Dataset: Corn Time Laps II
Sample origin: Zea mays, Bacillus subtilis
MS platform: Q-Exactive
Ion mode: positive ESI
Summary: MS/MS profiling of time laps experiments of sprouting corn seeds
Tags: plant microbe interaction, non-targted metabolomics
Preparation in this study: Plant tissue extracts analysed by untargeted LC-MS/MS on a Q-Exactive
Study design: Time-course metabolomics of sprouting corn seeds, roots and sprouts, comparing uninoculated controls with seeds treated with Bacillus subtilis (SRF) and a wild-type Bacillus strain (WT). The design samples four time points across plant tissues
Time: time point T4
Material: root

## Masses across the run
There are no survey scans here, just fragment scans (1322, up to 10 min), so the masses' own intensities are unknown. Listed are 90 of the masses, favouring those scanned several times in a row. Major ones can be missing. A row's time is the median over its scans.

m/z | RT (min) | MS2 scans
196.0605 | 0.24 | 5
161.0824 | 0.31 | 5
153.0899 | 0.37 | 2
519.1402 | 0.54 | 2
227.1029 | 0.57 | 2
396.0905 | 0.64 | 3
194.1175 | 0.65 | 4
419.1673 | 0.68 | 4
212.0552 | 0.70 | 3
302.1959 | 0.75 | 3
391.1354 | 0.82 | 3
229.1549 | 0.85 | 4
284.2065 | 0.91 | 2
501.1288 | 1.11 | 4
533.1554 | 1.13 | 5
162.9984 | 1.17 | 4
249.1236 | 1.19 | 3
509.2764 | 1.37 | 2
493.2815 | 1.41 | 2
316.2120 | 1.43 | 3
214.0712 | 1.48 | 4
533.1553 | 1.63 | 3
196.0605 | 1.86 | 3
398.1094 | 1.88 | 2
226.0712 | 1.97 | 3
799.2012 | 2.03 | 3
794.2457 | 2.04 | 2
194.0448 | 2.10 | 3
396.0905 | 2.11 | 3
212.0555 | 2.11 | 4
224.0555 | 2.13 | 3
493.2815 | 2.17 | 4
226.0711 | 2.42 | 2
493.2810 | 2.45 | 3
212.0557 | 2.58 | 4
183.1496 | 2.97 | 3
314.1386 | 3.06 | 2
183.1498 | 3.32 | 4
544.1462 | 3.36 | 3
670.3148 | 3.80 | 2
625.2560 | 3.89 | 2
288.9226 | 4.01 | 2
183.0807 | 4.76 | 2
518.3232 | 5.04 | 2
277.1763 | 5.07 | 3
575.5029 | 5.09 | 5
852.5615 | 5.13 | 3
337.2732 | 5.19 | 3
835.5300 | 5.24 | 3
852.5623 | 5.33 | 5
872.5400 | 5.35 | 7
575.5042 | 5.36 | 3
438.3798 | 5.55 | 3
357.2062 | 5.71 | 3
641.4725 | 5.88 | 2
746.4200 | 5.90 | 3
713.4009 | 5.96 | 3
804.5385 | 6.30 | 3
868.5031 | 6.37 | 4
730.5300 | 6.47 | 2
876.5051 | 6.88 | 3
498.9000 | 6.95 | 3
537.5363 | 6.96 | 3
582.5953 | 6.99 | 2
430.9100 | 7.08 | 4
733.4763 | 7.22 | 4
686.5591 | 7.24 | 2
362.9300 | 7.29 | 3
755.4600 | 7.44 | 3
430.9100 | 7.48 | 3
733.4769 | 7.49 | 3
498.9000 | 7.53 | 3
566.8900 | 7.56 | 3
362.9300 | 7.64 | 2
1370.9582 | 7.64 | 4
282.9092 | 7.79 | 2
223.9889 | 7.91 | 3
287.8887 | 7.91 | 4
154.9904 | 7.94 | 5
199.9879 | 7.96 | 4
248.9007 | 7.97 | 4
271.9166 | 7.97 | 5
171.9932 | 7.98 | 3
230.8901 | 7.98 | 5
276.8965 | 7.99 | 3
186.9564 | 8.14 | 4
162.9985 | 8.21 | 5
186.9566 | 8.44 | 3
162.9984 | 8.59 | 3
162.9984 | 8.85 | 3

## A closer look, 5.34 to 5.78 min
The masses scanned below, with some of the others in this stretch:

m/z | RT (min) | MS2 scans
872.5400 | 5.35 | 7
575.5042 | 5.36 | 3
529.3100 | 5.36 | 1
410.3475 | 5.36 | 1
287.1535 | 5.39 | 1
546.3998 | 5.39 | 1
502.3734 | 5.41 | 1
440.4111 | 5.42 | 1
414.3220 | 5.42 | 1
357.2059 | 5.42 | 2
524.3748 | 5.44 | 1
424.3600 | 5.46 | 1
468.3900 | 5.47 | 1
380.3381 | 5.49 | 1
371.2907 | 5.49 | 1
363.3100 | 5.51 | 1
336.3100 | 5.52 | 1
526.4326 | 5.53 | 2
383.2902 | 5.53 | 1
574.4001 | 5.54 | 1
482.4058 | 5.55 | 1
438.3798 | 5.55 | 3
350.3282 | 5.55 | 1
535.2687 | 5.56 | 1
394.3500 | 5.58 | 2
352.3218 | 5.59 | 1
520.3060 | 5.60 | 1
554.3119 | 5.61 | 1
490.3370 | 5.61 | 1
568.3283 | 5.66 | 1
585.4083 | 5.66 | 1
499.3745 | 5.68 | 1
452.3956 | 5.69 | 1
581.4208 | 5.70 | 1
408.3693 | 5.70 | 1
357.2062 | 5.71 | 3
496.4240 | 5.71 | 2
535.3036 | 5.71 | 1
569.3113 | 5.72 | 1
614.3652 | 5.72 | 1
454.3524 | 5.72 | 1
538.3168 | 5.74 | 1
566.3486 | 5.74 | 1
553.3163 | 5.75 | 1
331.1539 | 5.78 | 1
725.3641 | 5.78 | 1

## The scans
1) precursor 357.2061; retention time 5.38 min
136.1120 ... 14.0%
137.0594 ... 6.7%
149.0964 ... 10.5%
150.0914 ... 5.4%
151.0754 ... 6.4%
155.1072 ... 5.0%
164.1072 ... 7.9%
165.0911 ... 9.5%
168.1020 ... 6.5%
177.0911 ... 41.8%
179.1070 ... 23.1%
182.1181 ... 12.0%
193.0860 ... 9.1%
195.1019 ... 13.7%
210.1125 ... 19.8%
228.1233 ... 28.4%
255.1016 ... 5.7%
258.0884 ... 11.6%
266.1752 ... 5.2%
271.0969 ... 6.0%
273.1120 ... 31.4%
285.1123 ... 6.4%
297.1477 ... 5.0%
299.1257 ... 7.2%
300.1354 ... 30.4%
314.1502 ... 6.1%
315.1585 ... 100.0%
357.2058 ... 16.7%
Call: Ion formula C22H29O4+; adduct and structure open. (p = 0.99).
Assigned peaks:
- 137.0594 C8H9O2+
- 149.0964 C10H13O+
- 151.0754 C9H11O2+
- 155.1072 C9H15O2+
- 165.0911 C10H13O2+
- 177.0911 C11H13O2+
- 179.1070 C11H15O2+
- 193.0860 C11H13O3+
- 195.1019 C11H15O3+
- 255.1016 C16H15O3+
- 258.0884 C15H14O4+•
- 271.0969 C16H15O4+ (C6H14 lost)
- 273.1120 C16H17O4+ (C6H12 lost)
- 285.1123 C17H17O4+ (C5H12 lost)
- 297.1477 C19H21O3+ (C3H8O lost)
- 300.1354 C18H20O4+•
- 315.1585 C19H23O4+ (C3H6 lost)
- 357.2058 C22H29O4+ precursor

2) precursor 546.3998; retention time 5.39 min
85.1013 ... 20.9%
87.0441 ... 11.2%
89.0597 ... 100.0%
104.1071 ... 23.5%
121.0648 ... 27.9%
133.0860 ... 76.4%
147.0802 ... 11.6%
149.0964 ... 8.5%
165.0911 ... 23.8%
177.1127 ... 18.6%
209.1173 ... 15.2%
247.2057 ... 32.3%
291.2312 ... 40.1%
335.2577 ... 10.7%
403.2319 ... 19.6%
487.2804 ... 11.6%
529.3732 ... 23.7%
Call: Ion formula C29H56NO8+; adduct and structure open. (p = 1.00). Likely class: Benzene and substituted derivatives.
Assigned peaks:
- 85.1013 C6H13+
- 87.0441 C4H7O2+
- 121.0648 C8H9O+
- 147.0802 C10H11O+
- 149.0964 C10H13O+
- 165.0911 C10H13O2+
- 209.1173 C12H17O3+
- 247.2057 C17H27O+
- 291.2312 C19H31O2+
- 403.2319 C20H35O8+
- 529.3732 C29H53O8+ (NH3 lost)

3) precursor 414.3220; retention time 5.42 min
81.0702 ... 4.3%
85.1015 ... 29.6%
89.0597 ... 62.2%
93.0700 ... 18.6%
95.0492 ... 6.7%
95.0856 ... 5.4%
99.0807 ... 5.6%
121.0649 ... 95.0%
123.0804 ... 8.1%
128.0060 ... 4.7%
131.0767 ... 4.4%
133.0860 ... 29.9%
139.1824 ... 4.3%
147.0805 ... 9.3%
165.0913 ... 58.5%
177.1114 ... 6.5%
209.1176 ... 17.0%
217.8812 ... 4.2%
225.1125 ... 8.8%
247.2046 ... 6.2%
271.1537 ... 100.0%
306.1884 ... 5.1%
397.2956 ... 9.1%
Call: Ion formula C23H44NO5+; adduct and structure open. (p = 1.00).
Assigned peaks:
- 81.0702 C6H9+
- 85.1015 C6H13+
- 93.0700 C7H9+
- 95.0492 C6H7O+
- 95.0856 C7H11+
- 99.0807 C6H11O+
- 121.0649 C8H9O+
- 123.0804 C8H11O+
- 147.0805 C10H11O+
- 165.0913 C10H13O2+
- 209.1176 C12H17O3+
- 225.1125 C12H17O4+
- 271.1537 C14H23O5+
- 397.2956 C23H41O5+ (NH3 lost)

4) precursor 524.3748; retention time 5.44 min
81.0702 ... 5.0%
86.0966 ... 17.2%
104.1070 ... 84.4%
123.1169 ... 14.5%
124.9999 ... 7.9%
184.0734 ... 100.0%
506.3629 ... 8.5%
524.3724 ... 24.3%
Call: Ion formula C26H55NO7P+; adduct and structure open. (p = 1.00).
Assigned peaks:
- 81.0702 C6H9+
- 86.0966 C5H12N+
- 104.1070 C5H14NO+
- 123.1169 C9H15+
- 124.9999 C2H6O4P+
- 184.0734 C5H15NO4P+
- 506.3629 C26H53NO6P+ (H2O lost)
- 524.3724 C26H55NO7P+ precursor

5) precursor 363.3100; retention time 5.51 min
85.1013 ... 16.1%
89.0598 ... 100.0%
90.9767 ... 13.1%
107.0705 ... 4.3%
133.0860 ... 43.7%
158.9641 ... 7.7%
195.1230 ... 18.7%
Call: Ion formula C20H43O5+; adduct and structure open. (p = 1.00). Likely class: Organooxygen compounds.
Assigned peaks:
- 85.1013 C6H13+
- 107.0705 C4H11O3+
- 195.1230 C8H19O5+

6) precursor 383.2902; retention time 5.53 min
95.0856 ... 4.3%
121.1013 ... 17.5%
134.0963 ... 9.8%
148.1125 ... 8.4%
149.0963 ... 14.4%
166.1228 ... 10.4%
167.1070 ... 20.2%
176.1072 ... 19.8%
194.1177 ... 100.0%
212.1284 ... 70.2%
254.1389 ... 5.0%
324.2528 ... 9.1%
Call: Ion formula C21H39N2O4+; adduct and structure open. Possibly formed in the source. (p = 1.00).
Assigned peaks:
- 95.0856 C7H11+
- 121.1013 C9H13+
- 134.0963 C9H12N+
- 148.1125 C10H14N+
- 149.0963 C10H13O+
- 166.1228 C10H16NO+
- 167.1070 C10H15O2+
- 176.1072 C11H14NO+
- 194.1177 C11H16NO2+
- 212.1284 C11H18NO3+
- 254.1389 C13H20NO4+
- 324.2528 C19H34NO3+ (C2H5NO lost)

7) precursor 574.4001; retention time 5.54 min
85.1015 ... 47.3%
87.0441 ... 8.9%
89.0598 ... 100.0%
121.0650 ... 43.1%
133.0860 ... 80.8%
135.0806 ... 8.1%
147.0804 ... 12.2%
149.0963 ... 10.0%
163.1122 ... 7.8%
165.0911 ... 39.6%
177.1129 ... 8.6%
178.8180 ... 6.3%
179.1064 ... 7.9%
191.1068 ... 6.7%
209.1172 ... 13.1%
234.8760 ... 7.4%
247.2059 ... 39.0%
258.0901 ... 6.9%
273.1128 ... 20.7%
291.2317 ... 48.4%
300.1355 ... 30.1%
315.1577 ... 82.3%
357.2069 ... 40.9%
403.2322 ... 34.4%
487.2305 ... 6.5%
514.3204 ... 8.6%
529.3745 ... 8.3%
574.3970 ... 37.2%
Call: Small ions: 163.1122 C11H15O+, 149.0963 C10H13O+, 135.0806 C9H11O+, 133.0860 C6H13O3+, 121.0650 C8H9O+, 89.0598 C4H9O2+, 87.0441 C4H7O2+, 85.1015 C6H13+. No formula scored well. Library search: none.

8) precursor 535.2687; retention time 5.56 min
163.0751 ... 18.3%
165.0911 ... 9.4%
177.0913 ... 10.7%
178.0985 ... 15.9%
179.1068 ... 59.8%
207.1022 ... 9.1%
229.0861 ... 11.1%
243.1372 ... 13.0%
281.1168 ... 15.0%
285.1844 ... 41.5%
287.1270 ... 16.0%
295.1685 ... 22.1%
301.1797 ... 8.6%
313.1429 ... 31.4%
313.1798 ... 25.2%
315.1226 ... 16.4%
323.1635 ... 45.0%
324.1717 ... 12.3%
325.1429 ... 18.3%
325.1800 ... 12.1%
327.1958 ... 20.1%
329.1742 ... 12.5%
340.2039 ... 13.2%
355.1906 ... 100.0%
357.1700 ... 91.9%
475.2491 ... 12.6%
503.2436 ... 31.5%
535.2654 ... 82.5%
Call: Neutral losses: CH4O to 503.2436, C2H4O2 to 475.2491. Ranked ion formulas (unconfirmed): C32H39O7+, score 0.74; C24H43N2O9S+, score 0.19. If C32H39O7+: assigned product ions: 503.2436 C31H35O6+, 475.2491 C30H35O5+, 357.1700 C21H25O5+, 355.1906 C22H27O4+, 329.1742 C20H25O4+, 327.1958 C21H27O3+, 325.1800 C21H25O3+, 325.1429 C20H21O4+, 323.1635 C21H23O3+, 315.1226 C18H19O5+, 313.1798 C20H25O3+, 313.1429 C19H21O4+, 301.1797 C19H25O3+, 295.1685 C20H23O2+, 287.1270 C17H19O4+, 285.1844 C19H25O2+, 281.1168 C18H17O3+, 243.1372 C16H19O2+, 229.0861 C14H13O3+, 207.1022 C12H15O3+, 179.1068 C11H15O2+, 177.0913 C11H13O2+, 165.0911 C10H13O2+, 163.0751 C10H11O2+. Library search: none.

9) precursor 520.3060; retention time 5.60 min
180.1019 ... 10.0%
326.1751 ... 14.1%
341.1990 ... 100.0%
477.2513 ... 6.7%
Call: Ranked ion formulas (unconfirmed): C32H42NO5+, score 0.81. If C32H42NO5+: assigned product ions: 326.1751 C20H24NO3+, 180.1019 C10H14NO2+. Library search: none.

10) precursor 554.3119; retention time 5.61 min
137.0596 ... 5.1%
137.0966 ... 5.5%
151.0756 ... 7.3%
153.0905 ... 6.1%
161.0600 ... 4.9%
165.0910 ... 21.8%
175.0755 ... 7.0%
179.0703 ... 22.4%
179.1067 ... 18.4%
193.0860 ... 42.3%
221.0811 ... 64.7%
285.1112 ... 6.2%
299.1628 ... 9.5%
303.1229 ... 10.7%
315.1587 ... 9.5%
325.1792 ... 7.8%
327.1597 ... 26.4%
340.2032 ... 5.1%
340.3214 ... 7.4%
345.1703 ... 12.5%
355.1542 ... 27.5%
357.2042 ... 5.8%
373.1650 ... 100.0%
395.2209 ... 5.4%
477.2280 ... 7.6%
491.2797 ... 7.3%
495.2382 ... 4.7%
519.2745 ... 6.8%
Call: Ion formula probably C32H44NO7+. (p = 0.72).
Assigned peaks:
- 137.0596 C8H9O2+
- 137.0966 C9H13O+
- 151.0756 C9H11O2+
- 153.0905 C9H13O2+
- 161.0600 C10H9O2+
- 165.0910 C10H13O2+
- 175.0755 C11H11O2+
- 179.0703 C10H11O3+
- 179.1067 C11H15O2+
- 193.0860 C11H13O3+
- 221.0811 C12H13O4+
- 285.1112 C17H17O4+
- 303.1229 C17H19O5+
- 315.1587 C19H23O4+
- 325.1792 C21H25O3+
- 327.1597 C20H23O4+
- 345.1703 C20H25O5+
- 355.1542 C21H23O5+
- 373.1650 C21H25O6+
- 395.2209 C25H31O4+
- 477.2280 C29H33O6+
- 491.2797 C31H39O5+ (CH5NO2 lost)
- 495.2382 C29H35O7+ (C3H9N lost)
- 519.2745 C32H39O6+ (H2O + NH3 lost)

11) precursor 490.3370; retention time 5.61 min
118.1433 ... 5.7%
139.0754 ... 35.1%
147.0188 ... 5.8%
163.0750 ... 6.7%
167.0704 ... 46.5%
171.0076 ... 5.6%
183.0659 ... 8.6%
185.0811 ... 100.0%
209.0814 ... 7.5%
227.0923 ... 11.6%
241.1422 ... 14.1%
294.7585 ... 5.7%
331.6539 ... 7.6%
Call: Ion C25H48NO8+, likely [M+NH4]+ of C25H44O8; structure open. (p = 0.89). Likely class: Carboxylic acids and derivatives.
Assigned peaks:
- 139.0754 C8H11O2+
- 163.0750 C10H11O2+
- 167.0704 C9H11O3+
- 183.0659 C9H11O4+
- 185.0811 C9H13O4+
- 209.0814 C11H13O4+
- 227.0923 C11H15O5+

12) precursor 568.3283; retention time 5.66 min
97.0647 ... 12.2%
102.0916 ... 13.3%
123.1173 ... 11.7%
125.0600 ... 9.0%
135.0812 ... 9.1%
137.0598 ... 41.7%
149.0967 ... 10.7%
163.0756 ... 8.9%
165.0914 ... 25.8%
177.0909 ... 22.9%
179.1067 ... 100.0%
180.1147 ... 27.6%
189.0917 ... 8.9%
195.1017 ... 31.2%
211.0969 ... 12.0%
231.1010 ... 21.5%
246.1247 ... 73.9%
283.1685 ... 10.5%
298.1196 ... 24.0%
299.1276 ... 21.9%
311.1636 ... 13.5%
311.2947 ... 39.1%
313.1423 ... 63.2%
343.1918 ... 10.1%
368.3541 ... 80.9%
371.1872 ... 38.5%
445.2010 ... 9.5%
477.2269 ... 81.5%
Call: Small ions: 149.0967 C10H13O+, 135.0812 C9H11O+, 125.0600 C7H9O2+, 123.1173 C9H15+, 102.0916 C5H12NO+, 97.0647 C6H9O+. No formula scored well. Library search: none.

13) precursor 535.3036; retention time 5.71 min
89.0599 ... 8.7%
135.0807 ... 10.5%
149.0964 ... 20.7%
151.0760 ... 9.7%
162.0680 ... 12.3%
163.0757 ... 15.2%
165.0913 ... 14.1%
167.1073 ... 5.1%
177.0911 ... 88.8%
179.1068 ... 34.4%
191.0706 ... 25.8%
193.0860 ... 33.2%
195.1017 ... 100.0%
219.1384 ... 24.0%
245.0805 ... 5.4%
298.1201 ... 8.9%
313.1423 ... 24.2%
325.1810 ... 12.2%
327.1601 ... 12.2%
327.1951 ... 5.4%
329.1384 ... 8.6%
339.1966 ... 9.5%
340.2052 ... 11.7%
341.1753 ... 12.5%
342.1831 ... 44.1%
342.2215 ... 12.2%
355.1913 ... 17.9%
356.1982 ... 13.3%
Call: Small ions: 167.1073 C10H15O2+, 151.0760 C9H11O2+, 149.0964 C10H13O+, 135.0807 C9H11O+, 89.0599 C4H9O2+. Ranked ion formulas (unconfirmed): C33H43O6+, score 0.08. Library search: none.

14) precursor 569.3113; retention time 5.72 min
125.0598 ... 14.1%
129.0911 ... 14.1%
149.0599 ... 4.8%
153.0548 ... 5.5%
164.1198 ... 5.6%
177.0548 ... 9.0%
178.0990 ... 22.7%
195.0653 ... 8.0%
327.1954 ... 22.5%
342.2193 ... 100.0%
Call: Ranked ion formulas (unconfirmed): C33H45O8+, score 0.81. If C33H45O8+: assigned product ions: 327.1954 C21H27O3+, 195.0653 C10H11O4+, 177.0548 C10H9O3+, 153.0548 C8H9O3+, 149.0599 C9H9O2+, 129.0911 C7H13O2+, 125.0598 C7H9O2+. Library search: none.

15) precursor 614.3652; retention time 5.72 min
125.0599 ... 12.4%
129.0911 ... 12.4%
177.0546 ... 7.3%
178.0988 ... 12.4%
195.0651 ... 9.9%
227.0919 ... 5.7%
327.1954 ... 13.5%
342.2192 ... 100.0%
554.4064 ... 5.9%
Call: Small ions: 129.0911 C7H13O2+, 125.0599 C7H9O2+. Ranked ion formulas (unconfirmed): C30H52N3O10+, score 0.27. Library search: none.

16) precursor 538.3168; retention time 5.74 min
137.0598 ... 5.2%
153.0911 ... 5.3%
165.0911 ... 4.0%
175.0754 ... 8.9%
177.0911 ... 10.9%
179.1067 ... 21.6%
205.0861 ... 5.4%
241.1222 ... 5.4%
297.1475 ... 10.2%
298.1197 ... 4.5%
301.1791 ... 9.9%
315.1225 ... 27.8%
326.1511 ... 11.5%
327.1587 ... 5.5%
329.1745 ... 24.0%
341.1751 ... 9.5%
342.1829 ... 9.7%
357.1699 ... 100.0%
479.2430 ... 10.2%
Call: [M+NH4]+ of C32H40O6; a weak lead is COc1cc(C(C)C)c(Oc2c(C)c(OC)cc(C(C)C)c2OC2=C(C)C(=O)C=C(C(C)C)C2=O)cc1C or something close to it. (p = 0.51).
Candidates for C32H40O6 [M+NH4]+, with the chance of each:
- COc1cc(C(C)C)c(Oc2c(C)c(OC)cc(C(C)C)c2OC2=C(C)C(=O)C=C(C(C)C)C2=O)cc1C (0.40)
- not listed (0.60)
Assigned peaks:
- 137.0598 C8H9O2+
- 153.0911 C9H13O2+
- 165.0911 C10H13O2+
- 175.0754 C11H11O2+
- 177.0911 C11H13O2+
- 179.1067 C11H15O2+
- 205.0861 C12H13O3+
- 241.1222 C16H17O2+
- 297.1475 C19H21O3+
- 301.1791 C19H25O3+
- 315.1225 C18H19O5+
- 326.1511 C20H22O4+•
- 327.1587 C20H23O4+
- 329.1745 C20H25O4+
- 341.1751 C21H25O4+
- 357.1699 C21H25O5+
- 479.2430 C29H35O6+ (C3H9N lost)

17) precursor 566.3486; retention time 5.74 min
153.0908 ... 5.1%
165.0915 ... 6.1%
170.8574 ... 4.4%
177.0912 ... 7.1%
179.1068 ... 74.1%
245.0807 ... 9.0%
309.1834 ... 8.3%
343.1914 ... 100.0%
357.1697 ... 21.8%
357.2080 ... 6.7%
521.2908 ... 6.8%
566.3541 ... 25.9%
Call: Ranked ion formulas (unconfirmed): C34H48NO6+, score 0.80. If C34H48NO6+: assigned product ions: 521.2908 C32H41O6+, 357.1697 C21H25O5+, 343.1914 C21H27O4+, 245.0807 C14H13O4+, 179.1068 C11H15O2+, 177.0912 C11H13O2+, 165.0915 C10H13O2+, 153.0908 C9H13O2+. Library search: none.

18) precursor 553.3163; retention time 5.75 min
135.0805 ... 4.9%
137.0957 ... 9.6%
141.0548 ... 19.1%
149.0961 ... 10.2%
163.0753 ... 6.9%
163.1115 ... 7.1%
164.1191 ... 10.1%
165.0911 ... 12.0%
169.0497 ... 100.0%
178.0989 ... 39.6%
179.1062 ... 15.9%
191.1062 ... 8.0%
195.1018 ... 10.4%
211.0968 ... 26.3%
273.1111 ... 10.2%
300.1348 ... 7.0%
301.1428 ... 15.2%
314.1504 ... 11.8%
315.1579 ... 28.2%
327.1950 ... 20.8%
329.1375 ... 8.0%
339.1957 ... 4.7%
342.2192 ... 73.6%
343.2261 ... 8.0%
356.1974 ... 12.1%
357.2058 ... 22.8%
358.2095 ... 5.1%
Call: Ion formula probably C33H45O7+. (p = 0.59).
Assigned peaks:
- 135.0805 C9H11O+
- 137.0957 C9H13O+
- 141.0548 C7H9O3+
- 149.0961 C10H13O+
- 163.0753 C10H11O2+
- 163.1115 C11H15O+
- 164.1191 C11H16O+•
- 165.0911 C10H13O2+
- 169.0497 C8H9O4+
- 178.0989 C11H14O2+•
- 179.1062 C11H15O2+
- 191.1062 C12H15O2+
- 195.1018 C11H15O3+
- 211.0968 C11H15O4+
- 273.1111 C16H17O4+
- 301.1428 C18H21O4+
- 314.1504 C19H22O4+•
- 327.1950 C21H27O3+
- 329.1375 C19H21O5+
- 339.1957 C22H27O3+
- 342.2192 C22H30O3+•
- 343.2261 C22H31O3+
- 356.1974 C22H28O4+•
- 357.2058 C22H29O4+

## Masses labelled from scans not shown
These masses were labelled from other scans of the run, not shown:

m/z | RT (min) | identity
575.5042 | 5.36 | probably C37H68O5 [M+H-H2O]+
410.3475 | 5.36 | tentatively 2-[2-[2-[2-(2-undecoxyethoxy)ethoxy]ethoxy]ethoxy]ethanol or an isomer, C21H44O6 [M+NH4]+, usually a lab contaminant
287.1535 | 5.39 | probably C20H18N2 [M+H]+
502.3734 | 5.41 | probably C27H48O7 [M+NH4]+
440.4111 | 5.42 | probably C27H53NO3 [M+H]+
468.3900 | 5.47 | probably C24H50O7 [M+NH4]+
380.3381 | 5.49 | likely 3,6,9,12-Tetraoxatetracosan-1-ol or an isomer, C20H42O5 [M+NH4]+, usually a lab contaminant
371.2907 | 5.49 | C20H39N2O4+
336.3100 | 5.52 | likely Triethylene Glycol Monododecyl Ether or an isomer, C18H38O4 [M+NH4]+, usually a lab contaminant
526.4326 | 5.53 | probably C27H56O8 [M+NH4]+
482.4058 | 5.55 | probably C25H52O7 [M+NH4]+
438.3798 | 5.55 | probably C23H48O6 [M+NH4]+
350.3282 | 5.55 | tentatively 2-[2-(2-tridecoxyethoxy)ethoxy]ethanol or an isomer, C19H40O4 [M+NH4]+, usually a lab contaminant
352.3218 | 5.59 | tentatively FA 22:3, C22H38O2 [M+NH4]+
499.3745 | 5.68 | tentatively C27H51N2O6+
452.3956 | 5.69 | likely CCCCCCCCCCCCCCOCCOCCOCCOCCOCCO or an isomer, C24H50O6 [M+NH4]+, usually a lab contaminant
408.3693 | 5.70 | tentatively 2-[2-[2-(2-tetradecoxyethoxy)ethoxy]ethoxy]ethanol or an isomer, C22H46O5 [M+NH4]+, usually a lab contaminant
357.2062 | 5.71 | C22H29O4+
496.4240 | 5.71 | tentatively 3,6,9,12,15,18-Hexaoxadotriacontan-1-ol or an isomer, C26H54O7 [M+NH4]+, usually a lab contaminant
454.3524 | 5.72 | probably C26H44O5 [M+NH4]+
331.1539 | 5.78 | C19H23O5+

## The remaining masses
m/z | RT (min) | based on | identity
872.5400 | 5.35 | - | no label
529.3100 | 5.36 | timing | probably [M+2Na-H]+ of the molecule that gives 502.3734 (C27H48O7)
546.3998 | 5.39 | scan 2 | C29H56NO8+
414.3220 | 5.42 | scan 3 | C23H44NO5+
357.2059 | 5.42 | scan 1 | C22H29O4+
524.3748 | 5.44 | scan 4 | C26H55NO7P+
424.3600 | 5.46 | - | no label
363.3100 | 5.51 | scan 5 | C20H43O5+
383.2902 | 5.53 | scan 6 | C21H39N2O4+
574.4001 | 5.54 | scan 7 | no label
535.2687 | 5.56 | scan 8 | no label
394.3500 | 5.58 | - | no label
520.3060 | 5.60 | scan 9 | no label
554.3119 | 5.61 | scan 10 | tentatively C32H44NO7+
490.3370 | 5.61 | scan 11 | probably C25H44O8 [M+NH4]+
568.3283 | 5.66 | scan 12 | no label
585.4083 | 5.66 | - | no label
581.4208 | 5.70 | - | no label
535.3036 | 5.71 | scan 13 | no label
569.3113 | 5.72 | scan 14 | no label
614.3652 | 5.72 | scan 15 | no label
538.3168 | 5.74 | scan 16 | tentatively COc1cc(C(C)C)c(Oc2c(C)c(OC)cc(C(C)C)c2OC2=C(C)C(=O)C=C(C(C)C)C2=O)cc1C or an isomer, C32H40O6 [M+NH4]+
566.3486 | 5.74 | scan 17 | no label
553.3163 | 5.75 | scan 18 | tentatively C33H45O7+
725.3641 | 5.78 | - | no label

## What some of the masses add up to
- At 5.41 min, 2 masses probably come from one molecule, C27H48O7: 502.3734 [M+NH4]+ and 529.3100 [M+2Na-H]+.